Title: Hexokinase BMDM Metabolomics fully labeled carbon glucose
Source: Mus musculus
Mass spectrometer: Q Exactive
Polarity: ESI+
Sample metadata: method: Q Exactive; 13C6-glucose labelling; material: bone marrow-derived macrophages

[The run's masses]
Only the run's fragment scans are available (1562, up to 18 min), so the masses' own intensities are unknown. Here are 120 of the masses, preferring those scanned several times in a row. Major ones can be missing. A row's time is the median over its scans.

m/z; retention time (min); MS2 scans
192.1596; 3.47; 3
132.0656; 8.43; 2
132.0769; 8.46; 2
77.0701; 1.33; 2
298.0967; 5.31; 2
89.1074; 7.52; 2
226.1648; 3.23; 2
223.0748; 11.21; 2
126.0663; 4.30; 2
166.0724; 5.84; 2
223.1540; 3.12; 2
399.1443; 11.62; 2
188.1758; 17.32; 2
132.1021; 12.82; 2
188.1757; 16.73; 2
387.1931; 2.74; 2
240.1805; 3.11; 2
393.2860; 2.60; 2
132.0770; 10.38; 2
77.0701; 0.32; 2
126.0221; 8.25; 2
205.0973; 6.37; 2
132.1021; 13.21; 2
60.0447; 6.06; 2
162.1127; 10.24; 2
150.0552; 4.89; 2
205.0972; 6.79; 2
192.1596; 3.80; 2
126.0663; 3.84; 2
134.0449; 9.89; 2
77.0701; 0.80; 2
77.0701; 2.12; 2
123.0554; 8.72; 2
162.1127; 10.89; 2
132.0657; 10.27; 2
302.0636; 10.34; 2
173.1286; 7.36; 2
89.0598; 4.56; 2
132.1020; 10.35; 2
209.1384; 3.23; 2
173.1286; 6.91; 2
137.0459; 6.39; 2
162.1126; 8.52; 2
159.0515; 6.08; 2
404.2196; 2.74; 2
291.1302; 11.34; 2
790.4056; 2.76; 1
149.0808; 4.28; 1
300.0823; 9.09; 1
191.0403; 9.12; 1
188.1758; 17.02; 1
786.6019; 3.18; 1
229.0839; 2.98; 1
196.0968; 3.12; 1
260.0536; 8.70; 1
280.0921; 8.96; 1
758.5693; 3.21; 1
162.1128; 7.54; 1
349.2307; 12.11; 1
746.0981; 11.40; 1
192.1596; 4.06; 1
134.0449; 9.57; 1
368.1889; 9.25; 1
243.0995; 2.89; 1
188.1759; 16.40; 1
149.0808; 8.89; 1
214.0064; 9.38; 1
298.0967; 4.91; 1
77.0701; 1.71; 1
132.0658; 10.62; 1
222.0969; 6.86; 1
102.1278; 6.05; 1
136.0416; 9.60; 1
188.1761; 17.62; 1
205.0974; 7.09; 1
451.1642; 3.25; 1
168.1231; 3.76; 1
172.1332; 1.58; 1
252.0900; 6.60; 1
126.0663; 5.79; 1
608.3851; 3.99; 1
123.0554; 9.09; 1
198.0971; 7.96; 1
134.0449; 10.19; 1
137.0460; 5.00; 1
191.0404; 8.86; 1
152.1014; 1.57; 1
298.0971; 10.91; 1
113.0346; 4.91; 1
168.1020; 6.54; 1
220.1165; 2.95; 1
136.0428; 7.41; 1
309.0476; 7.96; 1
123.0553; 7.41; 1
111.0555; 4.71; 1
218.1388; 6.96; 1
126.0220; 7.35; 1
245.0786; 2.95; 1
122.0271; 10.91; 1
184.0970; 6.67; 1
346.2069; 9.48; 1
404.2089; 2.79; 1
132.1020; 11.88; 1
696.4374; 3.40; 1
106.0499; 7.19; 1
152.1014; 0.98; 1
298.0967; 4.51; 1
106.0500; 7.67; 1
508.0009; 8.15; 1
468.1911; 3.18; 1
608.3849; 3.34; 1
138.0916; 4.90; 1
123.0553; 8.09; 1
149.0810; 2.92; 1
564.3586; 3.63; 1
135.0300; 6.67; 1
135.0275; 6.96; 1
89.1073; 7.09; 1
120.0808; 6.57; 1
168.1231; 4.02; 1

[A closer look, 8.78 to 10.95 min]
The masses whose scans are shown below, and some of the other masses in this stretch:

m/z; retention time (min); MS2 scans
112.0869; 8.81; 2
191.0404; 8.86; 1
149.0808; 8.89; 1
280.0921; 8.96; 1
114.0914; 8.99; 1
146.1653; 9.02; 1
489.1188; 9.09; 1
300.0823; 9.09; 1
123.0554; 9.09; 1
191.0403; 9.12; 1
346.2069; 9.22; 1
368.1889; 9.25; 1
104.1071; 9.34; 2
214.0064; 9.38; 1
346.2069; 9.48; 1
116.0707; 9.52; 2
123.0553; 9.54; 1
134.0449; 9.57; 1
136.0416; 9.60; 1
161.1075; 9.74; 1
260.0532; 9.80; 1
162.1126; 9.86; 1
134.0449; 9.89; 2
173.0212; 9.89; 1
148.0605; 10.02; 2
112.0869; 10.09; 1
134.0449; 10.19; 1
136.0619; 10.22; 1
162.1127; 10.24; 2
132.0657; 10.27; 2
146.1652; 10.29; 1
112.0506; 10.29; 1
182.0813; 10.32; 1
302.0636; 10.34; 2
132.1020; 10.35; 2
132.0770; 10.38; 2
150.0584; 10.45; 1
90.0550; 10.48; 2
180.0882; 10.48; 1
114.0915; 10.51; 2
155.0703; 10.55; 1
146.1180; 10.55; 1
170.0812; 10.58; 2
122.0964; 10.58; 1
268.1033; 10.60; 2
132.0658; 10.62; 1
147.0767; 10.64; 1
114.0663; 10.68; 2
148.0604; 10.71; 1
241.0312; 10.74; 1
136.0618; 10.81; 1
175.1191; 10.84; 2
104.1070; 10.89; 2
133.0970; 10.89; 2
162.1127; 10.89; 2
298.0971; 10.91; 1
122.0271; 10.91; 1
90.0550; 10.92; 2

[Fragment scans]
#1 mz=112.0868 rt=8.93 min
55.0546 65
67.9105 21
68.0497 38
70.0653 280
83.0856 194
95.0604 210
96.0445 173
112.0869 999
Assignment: Likely formula C5H9N3 ([M+H]+, ion C5H10N3+). Confidence 0.97.
Annotated peaks:
112.0869: precursor
95.0604: C5H7N2+ loss of NH3
70.0653: C4H8N+ loss of CH2N2
68.0497: C4H6N+ loss of CH4N2
55.0546: C4H7+ loss of CH3N3
Possible structures for C5H9N3 [M+H]+ (probability):
0.23 2,5-dihydropyrrole-1-carboximidamide, N=C(N)N1CC=CC1
0.13 5-imino-3,4-dihydro-2H-pyridin-6-amine, N=C1CCCN=C1N
0.07 6-methyl-4,5-dihydropyrimidin-2-amine, CC1=NC(N)=NCC1
0.57 none of these

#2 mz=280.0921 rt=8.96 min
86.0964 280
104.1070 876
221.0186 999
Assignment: C8H20NO6P, seen as [M+Na]+. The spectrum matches Glycero-3-phosphocholine, C[N+](C)(C)CCOP(=O)([O-])OCC(O)CO (MSI level 2). Compound class: Lipids and lipid-like molecules > Glycerophospholipids.
Annotated peaks:
221.0186: C5H11NaO6P+ (piece *CCOP(=O)([O-])OCC(O)CO)
104.1070: C5H14NO+ choline
86.0964: C5H12N+ loss of C3H8NaO6P

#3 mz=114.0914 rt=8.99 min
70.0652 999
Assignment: Likely formula C6H11NO ([M+H]+, ion C6H12NO+). Confidence 0.91.
Annotated peaks:
70.0652: C4H8N+ loss of C2H4O
Possible structures for C6H11NO [M+H]+ (probability):
0.26 2,4,5-trimethyl-2,5-dihydro-1,3-oxazole, CC1=NC(C)OC1C
0.74 none of these

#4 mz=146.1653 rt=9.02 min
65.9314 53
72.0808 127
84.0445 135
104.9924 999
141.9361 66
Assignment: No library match. No formula scored well. By mass alone: 72.0808 C4H10N+.

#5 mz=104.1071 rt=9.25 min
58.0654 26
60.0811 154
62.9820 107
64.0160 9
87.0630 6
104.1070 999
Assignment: C5H14NO, seen as [M]+; assigned to Choline, C[N+](C)(C)CCO. Confidence 0.91. Likely class: Organonitrogen compounds.
Annotated peaks:
104.1070: precursor
60.0811: C3H10N+ protonated trimethylamine
58.0654: C3H8N+ dimethyliminium
Possible structures for C5H14NO [M]+ (probability):
0.91 Choline, C[N+](C)(C)CCO
0.09 none of these

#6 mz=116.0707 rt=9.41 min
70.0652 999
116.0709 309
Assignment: Likely formula C5H9NO2 ([M+H]+, ion C5H10NO2+). Confidence 0.94. Likely class: Carboxylic acids and derivatives.
Annotated peaks:
116.0709: precursor
70.0652: C4H8N+ loss of CH2O2
Possible structures for C5H9NO2 [M+H]+ (probability):
0.40 Proline, O=C(O)C1CCCN1
0.03 Allylglycine, C=CCC(N)C(=O)O
0.57 none of these

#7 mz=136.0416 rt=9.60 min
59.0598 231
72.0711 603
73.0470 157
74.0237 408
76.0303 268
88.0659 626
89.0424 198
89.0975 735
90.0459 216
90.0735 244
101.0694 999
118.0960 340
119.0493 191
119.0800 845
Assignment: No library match. No formula scored well. By mass alone: 74.0237 C2H4NO2+.

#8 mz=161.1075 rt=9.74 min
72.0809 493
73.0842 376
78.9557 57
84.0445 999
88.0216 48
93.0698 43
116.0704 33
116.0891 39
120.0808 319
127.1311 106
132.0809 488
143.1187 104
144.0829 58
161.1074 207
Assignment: Ion formula C10H13N2+; adduct and structure open. Some main peaks are unassigned, so the spectrum may be mixed.

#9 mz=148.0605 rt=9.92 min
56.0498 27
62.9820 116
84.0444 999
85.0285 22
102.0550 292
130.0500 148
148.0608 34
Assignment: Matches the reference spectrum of glutamic acid. Formula C5H9NO4, ion [M+H]+, structure NC(CCC(=O)O)C(=O)O. Compound class: Organic acids and derivatives > Carboxylic acids and derivatives.
Annotated peaks:
148.0608: precursor
130.0500: C5H8NO3+ loss of H2O
102.0550: C4H8NO2+ loss of CH2O2
85.0285: C4H5O2+ loss of CH5NO2
84.0444: C4H6NO+ loss of CH2O2 + H2O
56.0498: C3H6N+ loss of C2H4O4

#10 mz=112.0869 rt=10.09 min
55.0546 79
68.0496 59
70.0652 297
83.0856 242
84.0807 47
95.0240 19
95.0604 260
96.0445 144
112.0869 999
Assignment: Likely formula C5H9N3 ([M+H]+, ion C5H10N3+). Confidence 0.97.
Annotated peaks:
112.0869: precursor
95.0604: C5H7N2+ loss of NH3
70.0652: C4H8N+ loss of CH2N2
68.0496: C4H6N+ loss of CH4N2
55.0546: C4H7+ loss of CH3N3
Possible structures for C5H9N3 [M+H]+ (probability):
0.23 2,5-dihydropyrrole-1-carboximidamide, N=C(N)N1CC=CC1
0.13 5-imino-3,4-dihydro-2H-pyridin-6-amine, N=C1CCCN=C1N
0.07 6-methyl-4,5-dihydropyrimidin-2-amine, CC1=NC(N)=NCC1
0.57 none of these

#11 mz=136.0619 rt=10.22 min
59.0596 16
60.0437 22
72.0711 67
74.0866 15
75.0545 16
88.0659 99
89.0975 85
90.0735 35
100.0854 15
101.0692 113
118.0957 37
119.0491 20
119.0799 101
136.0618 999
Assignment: Best ion formula, uncertain: C5H6N5+. May be an in-source fragment.

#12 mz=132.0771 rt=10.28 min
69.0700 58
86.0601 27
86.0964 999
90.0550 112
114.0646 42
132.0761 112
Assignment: Ion formula C4H10N3O2+; adduct and structure open. Some main peaks are unassigned, so the spectrum may be mixed.

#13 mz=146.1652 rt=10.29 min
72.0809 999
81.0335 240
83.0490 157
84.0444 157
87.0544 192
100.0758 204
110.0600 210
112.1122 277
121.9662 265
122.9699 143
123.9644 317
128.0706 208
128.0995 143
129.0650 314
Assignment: Ion formula C7H20N3+; adduct and structure open. A better scan would help confirm this. Some main peaks are unassigned, so the spectrum may be mixed.

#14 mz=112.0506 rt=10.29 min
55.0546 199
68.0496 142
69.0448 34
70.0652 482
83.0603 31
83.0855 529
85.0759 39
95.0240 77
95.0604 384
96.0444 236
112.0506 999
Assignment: Likely formula C4H5N3O ([M+H]+, ion C4H6N3O+).

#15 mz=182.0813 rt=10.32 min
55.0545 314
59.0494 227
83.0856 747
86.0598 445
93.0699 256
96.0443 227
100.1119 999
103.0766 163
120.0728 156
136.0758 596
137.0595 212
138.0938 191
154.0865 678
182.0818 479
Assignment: Ion formula C9H12NO3+; adduct and structure open. Confidence 1.00.
Annotated peaks:
182.0818: precursor
154.0865: C8H12NO2+ loss of CO
137.0595: C8H9O2+ loss of CH3NO
136.0758: C8H10NO+ loss of CH2O2
96.0443: C5H6NO+ loss of C4H6O2
93.0699: C7H9+ loss of C2H3NO3
86.0598: C4H8NO+ loss of C5H4O2
83.0856: C6H11+ loss of C3HNO3
59.0494: C3H7O+ loss of C6H5NO2
55.0545: C4H7+ loss of C5H5NO3
Possible structures for C9H11NO3 [M+H]+ (probability):
0.15 Tyrosine, NC(Cc1ccc(O)cc1)C(=O)O
0.05 CC12C(=O)N=C(O)C1C1CCC2O1
0.80 none of these

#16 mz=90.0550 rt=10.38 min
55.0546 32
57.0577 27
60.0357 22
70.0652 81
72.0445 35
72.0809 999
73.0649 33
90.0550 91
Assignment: Ion formula C3H8NO2+; adduct and structure open. May be an in-source fragment. Some main peaks are unassigned, so the spectrum may be mixed.

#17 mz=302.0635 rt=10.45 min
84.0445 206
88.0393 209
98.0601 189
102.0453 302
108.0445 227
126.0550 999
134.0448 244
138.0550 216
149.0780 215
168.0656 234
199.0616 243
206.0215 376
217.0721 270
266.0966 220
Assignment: Tentatively N-Acetyl-D-Glucosamine 6-Phosphate, CC(=O)NC1C(O)OC(COP(=O)(O)O)C(O)C1O (C8H16NO9P, [M+H]+). Confidence 0.59.
Annotated peaks:
206.0215: C6H9NO5P+
138.0550: C7H8NO2+
134.0448: C4H8NO4+ loss of C4H9O5P
126.0550: C6H8NO2+
108.0445: C6H6NO+
98.0601: C5H8NO+
88.0393: C3H6NO2+
84.0445: C4H6NO+
Possible structures for C8H16NO9P [M+H]+ (probability):
0.59 N-Acetyl-D-Glucosamine 6-Phosphate, CC(=O)NC1C(O)OC(COP(=O)(O)O)C(O)C1O
0.07 CC(=O)NC(C=O)C(O)C(O)C(O)COP(=O)(O)O
0.34 none of these

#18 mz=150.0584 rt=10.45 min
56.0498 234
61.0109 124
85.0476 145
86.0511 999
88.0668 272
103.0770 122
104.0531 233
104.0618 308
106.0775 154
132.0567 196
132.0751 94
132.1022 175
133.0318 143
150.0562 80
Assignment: Best ion formula, uncertain: C5H12NO2S+. Some main peaks are unassigned, so the spectrum may be mixed.

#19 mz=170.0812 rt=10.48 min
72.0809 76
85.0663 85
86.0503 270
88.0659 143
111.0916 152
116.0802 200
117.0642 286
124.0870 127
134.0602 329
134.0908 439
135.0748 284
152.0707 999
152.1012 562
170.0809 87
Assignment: Likely formula C8H11NO3 ([M+H]+, ion C8H12NO3+). Some main peaks are unassigned, so the spectrum may be mixed.

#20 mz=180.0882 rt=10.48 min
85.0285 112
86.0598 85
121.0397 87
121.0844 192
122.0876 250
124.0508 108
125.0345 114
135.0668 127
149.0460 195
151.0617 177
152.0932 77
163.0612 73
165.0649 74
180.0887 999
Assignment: Likely formula C7H9N5O ([M+H]+, ion C7H10N5O+). A better scan would help confirm this. Confidence 0.78.
Annotated peaks:
180.0887: precursor
165.0649: C6H7N5O+•
163.0612: C7H7N4O+ loss of NH3
152.0932: C6H10N5+ loss of CO
151.0617: C6H7N4O+ loss of CH3N
149.0460: C6H5N4O+ loss of CH5N
135.0668: C6H7N4+ loss of CH3NO
124.0508: C5H6N3O+ loss of C2H4N2
121.0397: C6H5N2O+ loss of CH5N3
86.0598: C4H8NO+ loss of C3H2N4
Possible structures for C7H9N5O [M+H]+ (probability):
0.18 7-deaza-7-aminomethyl-guanine, NCc1c[nH]c2[nH]c(N)nc(=O)c12
0.03 2-amino-7-methyl-7,8-dihydro-3H-pteridin-4-one, CC1C=Nc2c(nc(N)[nH]c2=O)N1
0.03 7-(Aminomethyl)-7-deazaguanine, N=c1nc(O)c2c([nH]1)N=CC2CN
0.76 none of these

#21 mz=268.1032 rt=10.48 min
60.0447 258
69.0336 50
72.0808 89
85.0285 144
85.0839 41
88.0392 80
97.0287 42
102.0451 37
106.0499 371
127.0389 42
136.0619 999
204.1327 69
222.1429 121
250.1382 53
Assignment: Best ion formula, uncertain: C10H14N5O4+. A better scan would help confirm this. Confidence 0.58.
Annotated peaks:
136.0619: C5H6N5+ loss of C5H8O4
127.0389: C6H7O3+ loss of C4H7N5O
106.0499: C3H8NO3+ loss of C7H6N4O
97.0287: C5H5O2+ loss of C5H9N5O2
88.0392: C3H6NO2+ loss of C7H8N4O2
85.0285: C4H5O2+ loss of C6H9N5O2
72.0808: C4H10N+ loss of C6H4N4O4
69.0336: C4H5O+ loss of C6H9N5O3
60.0447: C2H6NO+
Possible structures for C10H13N5O4 [M+H]+ (probability):
0.14 Adenosine, Nc1ncnc2c1ncn2C1OC(CO)C(O)C1O
0.03 2-(hydroxymethyl)-5-(2-imino-1H-purin-9-yl)oxolane-3,4-diol, N=c1nc2c(c[nH]1)ncn2C1OC(CO)C(O)C1O
0.83 none of these

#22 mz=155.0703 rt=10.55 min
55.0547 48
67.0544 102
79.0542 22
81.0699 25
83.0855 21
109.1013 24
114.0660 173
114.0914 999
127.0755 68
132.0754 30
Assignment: Best ion formula, uncertain: C8H11O3+. This spectrum alone may not be enough to confirm it. Some main peaks are unassigned, so the spectrum may be mixed.

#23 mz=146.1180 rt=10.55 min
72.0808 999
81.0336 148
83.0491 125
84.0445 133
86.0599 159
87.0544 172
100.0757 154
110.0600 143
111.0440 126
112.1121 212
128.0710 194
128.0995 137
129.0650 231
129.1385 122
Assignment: Best ion formula, uncertain: C7H16NO2+. A better scan would help confirm this. Confidence 0.76.
Annotated peaks:
100.0757: C5H10NO+ loss of C2H6O
86.0599: C4H8NO+ loss of C3H8O
84.0445: C4H6NO+
83.0491: C5H7O+
72.0808: C4H10N+ loss of C3H6O2

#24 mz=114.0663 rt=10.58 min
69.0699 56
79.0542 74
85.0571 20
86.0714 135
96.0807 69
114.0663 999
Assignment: Ion formula C4H8N3O+; adduct and structure open. May be an in-source fragment.

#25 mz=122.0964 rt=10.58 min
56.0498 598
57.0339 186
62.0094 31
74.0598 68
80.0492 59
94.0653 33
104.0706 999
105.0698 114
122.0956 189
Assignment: Ion formula C8H12N+; adduct and structure open.

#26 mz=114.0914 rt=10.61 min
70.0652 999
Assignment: Likely formula C6H11NO ([M+H]+, ion C6H12NO+). Confidence 0.98.
Annotated peaks:
70.0652: C4H8N+ loss of C2H4O
Possible structures for C6H11NO [M+H]+ (probability):
0.26 2,4,5-trimethyl-2,5-dihydro-1,3-oxazole, CC1=NC(C)OC1C
0.74 none of these

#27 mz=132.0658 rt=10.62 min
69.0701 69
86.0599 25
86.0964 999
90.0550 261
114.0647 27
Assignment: Likely formula C5H9NO3 ([M+H]+, ion C5H10NO3+). Some main peaks are unassigned, so the spectrum may be mixed.

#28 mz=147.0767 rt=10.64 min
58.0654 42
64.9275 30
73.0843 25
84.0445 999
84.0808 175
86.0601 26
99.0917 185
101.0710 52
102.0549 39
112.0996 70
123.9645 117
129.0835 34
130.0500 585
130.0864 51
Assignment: Tentatively Glutamine, NC(=O)CCC(N)C(=O)O (C5H10N2O3, [M+H]+). Confidence 0.69. Likely class: Carboxylic acids and derivatives.
Annotated peaks:
130.0500: C5H8NO3+ loss of NH3
101.0710: C4H9N2O+ loss of CH2O2
84.0445: C4H6NO+ loss of CH5NO2
58.0654: C3H8N+ loss of C2H3NO3
Possible structures for C5H10N2O3 [M+H]+ (probability):
0.69 Glutamine, NC(=O)CCC(N)C(=O)O
0.31 none of these

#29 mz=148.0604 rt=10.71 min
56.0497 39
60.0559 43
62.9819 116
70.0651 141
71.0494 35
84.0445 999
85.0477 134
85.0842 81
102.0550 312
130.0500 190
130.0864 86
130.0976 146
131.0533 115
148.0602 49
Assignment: Likely glutamic acid, NC(CCC(=O)O)C(=O)O (C5H9NO4, [M+H]+). Confidence 0.90. Likely class: Carboxylic acids and derivatives.
Annotated peaks:
148.0602: precursor
130.0500: C5H8NO3+ loss of H2O
102.0550: C4H8NO2+ loss of CH2O2
84.0445: C4H6NO+ loss of CH2O2 + H2O
70.0651: C4H8N+ loss of CH2O4
Possible structures for C5H9NO4 [M+H]+ (probability):
0.90 glutamic acid, NC(CCC(=O)O)C(=O)O
0.10 none of these

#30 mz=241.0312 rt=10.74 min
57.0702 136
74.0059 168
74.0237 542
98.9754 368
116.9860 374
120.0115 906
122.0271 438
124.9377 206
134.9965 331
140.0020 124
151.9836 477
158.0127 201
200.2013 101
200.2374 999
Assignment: Likely Cystine, NC(CSSCC(N)C(=O)O)C(=O)O (C6H12N2O4S2, [M+H]+). Confidence 0.81. Likely class: Carboxylic acids and derivatives.
Annotated peaks:
151.9836: C3H6NO2S2+ loss of C3H7NO2
140.0020: C2H6NO4S+ loss of C4H7NS
122.0271: C3H8NO2S+ loss of C3H5NO2S
120.0115: C3H6NO2S+ loss of C3H7NO2S
98.9754: H3O4S+ loss of C6H10N2S
74.0237: C2H4NO2+ loss of C4H9NO2S2
74.0059: C2H4NS+ loss of C4H9NO4S
57.0702: C4H9+ loss of C2H4N2O4S2
Possible structures for C6H12N2O4S2 [M+H]+ (probability):
0.81 Cystine, NC(CSSCC(N)C(=O)O)C(=O)O
0.19 none of these

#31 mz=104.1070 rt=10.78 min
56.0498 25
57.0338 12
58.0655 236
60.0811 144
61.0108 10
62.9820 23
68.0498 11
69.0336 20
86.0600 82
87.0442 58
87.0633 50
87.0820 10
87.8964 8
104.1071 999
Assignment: Tentatively Choline, C[N+](C)(C)CCO (C5H14NO, [M]+). Confidence 0.55. Likely class: Organonitrogen compounds.
Annotated peaks:
104.1071: precursor
60.0811: C3H10N+ loss of C2H4O
58.0655: C3H8N+ loss of C2H6O
57.0338: C3H5O+
56.0498: C3H6N+
Possible structures for C5H14NO [M]+ (probability):
0.55 Choline, C[N+](C)(C)CCO
0.45 none of these

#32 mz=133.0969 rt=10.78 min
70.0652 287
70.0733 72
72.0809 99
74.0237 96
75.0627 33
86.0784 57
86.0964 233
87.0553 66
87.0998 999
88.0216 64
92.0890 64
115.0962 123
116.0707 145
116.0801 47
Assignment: Likely formula C5H12N2O2 ([M+H]+, ion C5H13N2O2+). Some main peaks are unassigned, so the spectrum may be mixed.

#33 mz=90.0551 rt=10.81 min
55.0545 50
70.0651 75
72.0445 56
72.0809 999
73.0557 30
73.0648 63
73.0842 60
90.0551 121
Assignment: Ion formula C3H8NO2+; adduct and structure open. May be an in-source fragment. Some main peaks are unassigned, so the spectrum may be mixed.

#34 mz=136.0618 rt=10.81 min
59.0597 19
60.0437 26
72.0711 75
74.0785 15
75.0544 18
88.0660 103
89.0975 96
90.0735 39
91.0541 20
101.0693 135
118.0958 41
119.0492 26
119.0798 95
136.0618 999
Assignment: Best ion formula, uncertain: C5H6N5+.

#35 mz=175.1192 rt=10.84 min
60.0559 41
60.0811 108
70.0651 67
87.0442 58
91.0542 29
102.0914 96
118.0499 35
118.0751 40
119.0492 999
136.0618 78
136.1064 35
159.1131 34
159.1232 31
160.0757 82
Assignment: Ion formula C6H15N4O2+; adduct and structure open. A better scan would help confirm this. Some main peaks are unassigned, so the spectrum may be mixed.

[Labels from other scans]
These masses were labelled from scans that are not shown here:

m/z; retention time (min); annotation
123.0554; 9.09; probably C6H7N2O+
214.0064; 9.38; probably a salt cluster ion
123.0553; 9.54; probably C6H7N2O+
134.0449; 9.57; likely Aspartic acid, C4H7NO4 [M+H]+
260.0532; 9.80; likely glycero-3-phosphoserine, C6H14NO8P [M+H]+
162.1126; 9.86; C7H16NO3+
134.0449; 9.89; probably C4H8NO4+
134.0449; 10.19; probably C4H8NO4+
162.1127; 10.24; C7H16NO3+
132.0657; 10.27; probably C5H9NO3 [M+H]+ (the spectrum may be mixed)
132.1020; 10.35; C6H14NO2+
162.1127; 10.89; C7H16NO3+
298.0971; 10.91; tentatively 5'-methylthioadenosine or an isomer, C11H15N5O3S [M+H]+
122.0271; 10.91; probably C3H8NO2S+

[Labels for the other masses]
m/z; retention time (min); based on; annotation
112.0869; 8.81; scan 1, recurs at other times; probably C5H9N3 [M+H]+ (perhaps background, or a peak's tail)
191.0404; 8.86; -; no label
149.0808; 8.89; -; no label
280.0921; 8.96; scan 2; putatively Glycero-3-phosphocholine, C8H20NO6P [M+Na]+
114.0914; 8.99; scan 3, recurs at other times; probably C6H11NO [M+H]+ (perhaps background, or a peak's tail)
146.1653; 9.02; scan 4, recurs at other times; no label (perhaps background, or a peak's tail)
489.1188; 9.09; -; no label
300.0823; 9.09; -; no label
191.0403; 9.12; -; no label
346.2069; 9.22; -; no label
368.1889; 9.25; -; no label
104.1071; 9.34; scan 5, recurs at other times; Choline, C5H14NO [M]+ (perhaps background, or a peak's tail)
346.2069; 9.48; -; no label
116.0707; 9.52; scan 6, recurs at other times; probably C5H9NO2 [M+H]+ (perhaps background, or a peak's tail)
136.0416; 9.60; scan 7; no label
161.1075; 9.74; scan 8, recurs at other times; probably C10H13N2+ (the spectrum may be mixed) (perhaps background, or a peak's tail)
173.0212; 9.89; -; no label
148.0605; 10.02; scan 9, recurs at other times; putatively glutamic acid, C5H9NO4 [M+H]+ (perhaps background, or a peak's tail)
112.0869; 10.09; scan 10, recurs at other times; probably C5H9N3 [M+H]+ (perhaps background, or a peak's tail)
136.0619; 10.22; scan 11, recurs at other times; tentatively C5H6N5+ (perhaps background, or a peak's tail)
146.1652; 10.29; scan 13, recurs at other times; probably C7H20N3+ (the spectrum may be mixed) (perhaps background, or a peak's tail)
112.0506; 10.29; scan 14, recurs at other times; probably C4H5N3O [M+H]+ (perhaps background, or a peak's tail)
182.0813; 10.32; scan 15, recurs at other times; C9H12NO3+ (perhaps background, or a peak's tail)
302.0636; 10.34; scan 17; tentatively N-Acetyl-D-Glucosamine 6-Phosphate, C8H16NO9P [M+H]+
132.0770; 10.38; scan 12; probably C4H10N3O2+ (the spectrum may be mixed)
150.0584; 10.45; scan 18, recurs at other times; tentatively C5H12NO2S+ (the spectrum may be mixed) (perhaps background, or a peak's tail)
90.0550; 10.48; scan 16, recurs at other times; probably C3H8NO2+ (the spectrum may be mixed) (perhaps background, or a peak's tail)
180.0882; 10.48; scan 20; probably C7H9N5O [M+H]+
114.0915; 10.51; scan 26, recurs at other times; probably C6H11NO [M+H]+ (perhaps background, or a peak's tail)
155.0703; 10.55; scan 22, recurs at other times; tentatively C8H11O3+ (the spectrum may be mixed) (perhaps background, or a peak's tail)
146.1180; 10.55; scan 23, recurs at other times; tentatively C7H16NO2+ (perhaps background, or a peak's tail)
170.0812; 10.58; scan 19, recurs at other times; probably C8H11NO3 [M+H]+ (the spectrum may be mixed) (perhaps background, or a peak's tail)
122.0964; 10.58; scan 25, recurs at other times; probably C8H12N+ (perhaps background, or a peak's tail)
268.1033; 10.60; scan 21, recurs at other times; tentatively C10H14N5O4+ (perhaps background, or a peak's tail)
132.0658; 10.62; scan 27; probably C5H9NO3 [M+H]+ (the spectrum may be mixed)
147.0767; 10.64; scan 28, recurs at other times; tentatively Glutamine, C5H10N2O3 [M+H]+ (perhaps background, or a peak's tail)
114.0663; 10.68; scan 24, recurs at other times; probably C4H8N3O+ (perhaps background, or a peak's tail)
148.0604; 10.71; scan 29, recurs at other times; likely glutamic acid, C5H9NO4 [M+H]+ (perhaps background, or a peak's tail)
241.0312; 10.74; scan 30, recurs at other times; likely Cystine, C6H12N2O4S2 [M+H]+ (perhaps background, or a peak's tail)
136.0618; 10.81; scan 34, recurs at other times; tentatively C5H6N5+ (perhaps background, or a peak's tail)
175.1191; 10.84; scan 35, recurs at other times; probably C6H15N4O2+ (the spectrum may be mixed) (perhaps background, or a peak's tail)
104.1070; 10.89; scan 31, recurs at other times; tentatively Choline, C5H14NO [M]+ (perhaps background, or a peak's tail)
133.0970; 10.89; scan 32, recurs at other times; probably C5H12N2O2 [M+H]+ (the spectrum may be mixed) (perhaps background, or a peak's tail)
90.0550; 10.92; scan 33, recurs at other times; probably C3H8NO2+ (the spectrum may be mixed) (perhaps background, or a peak's tail)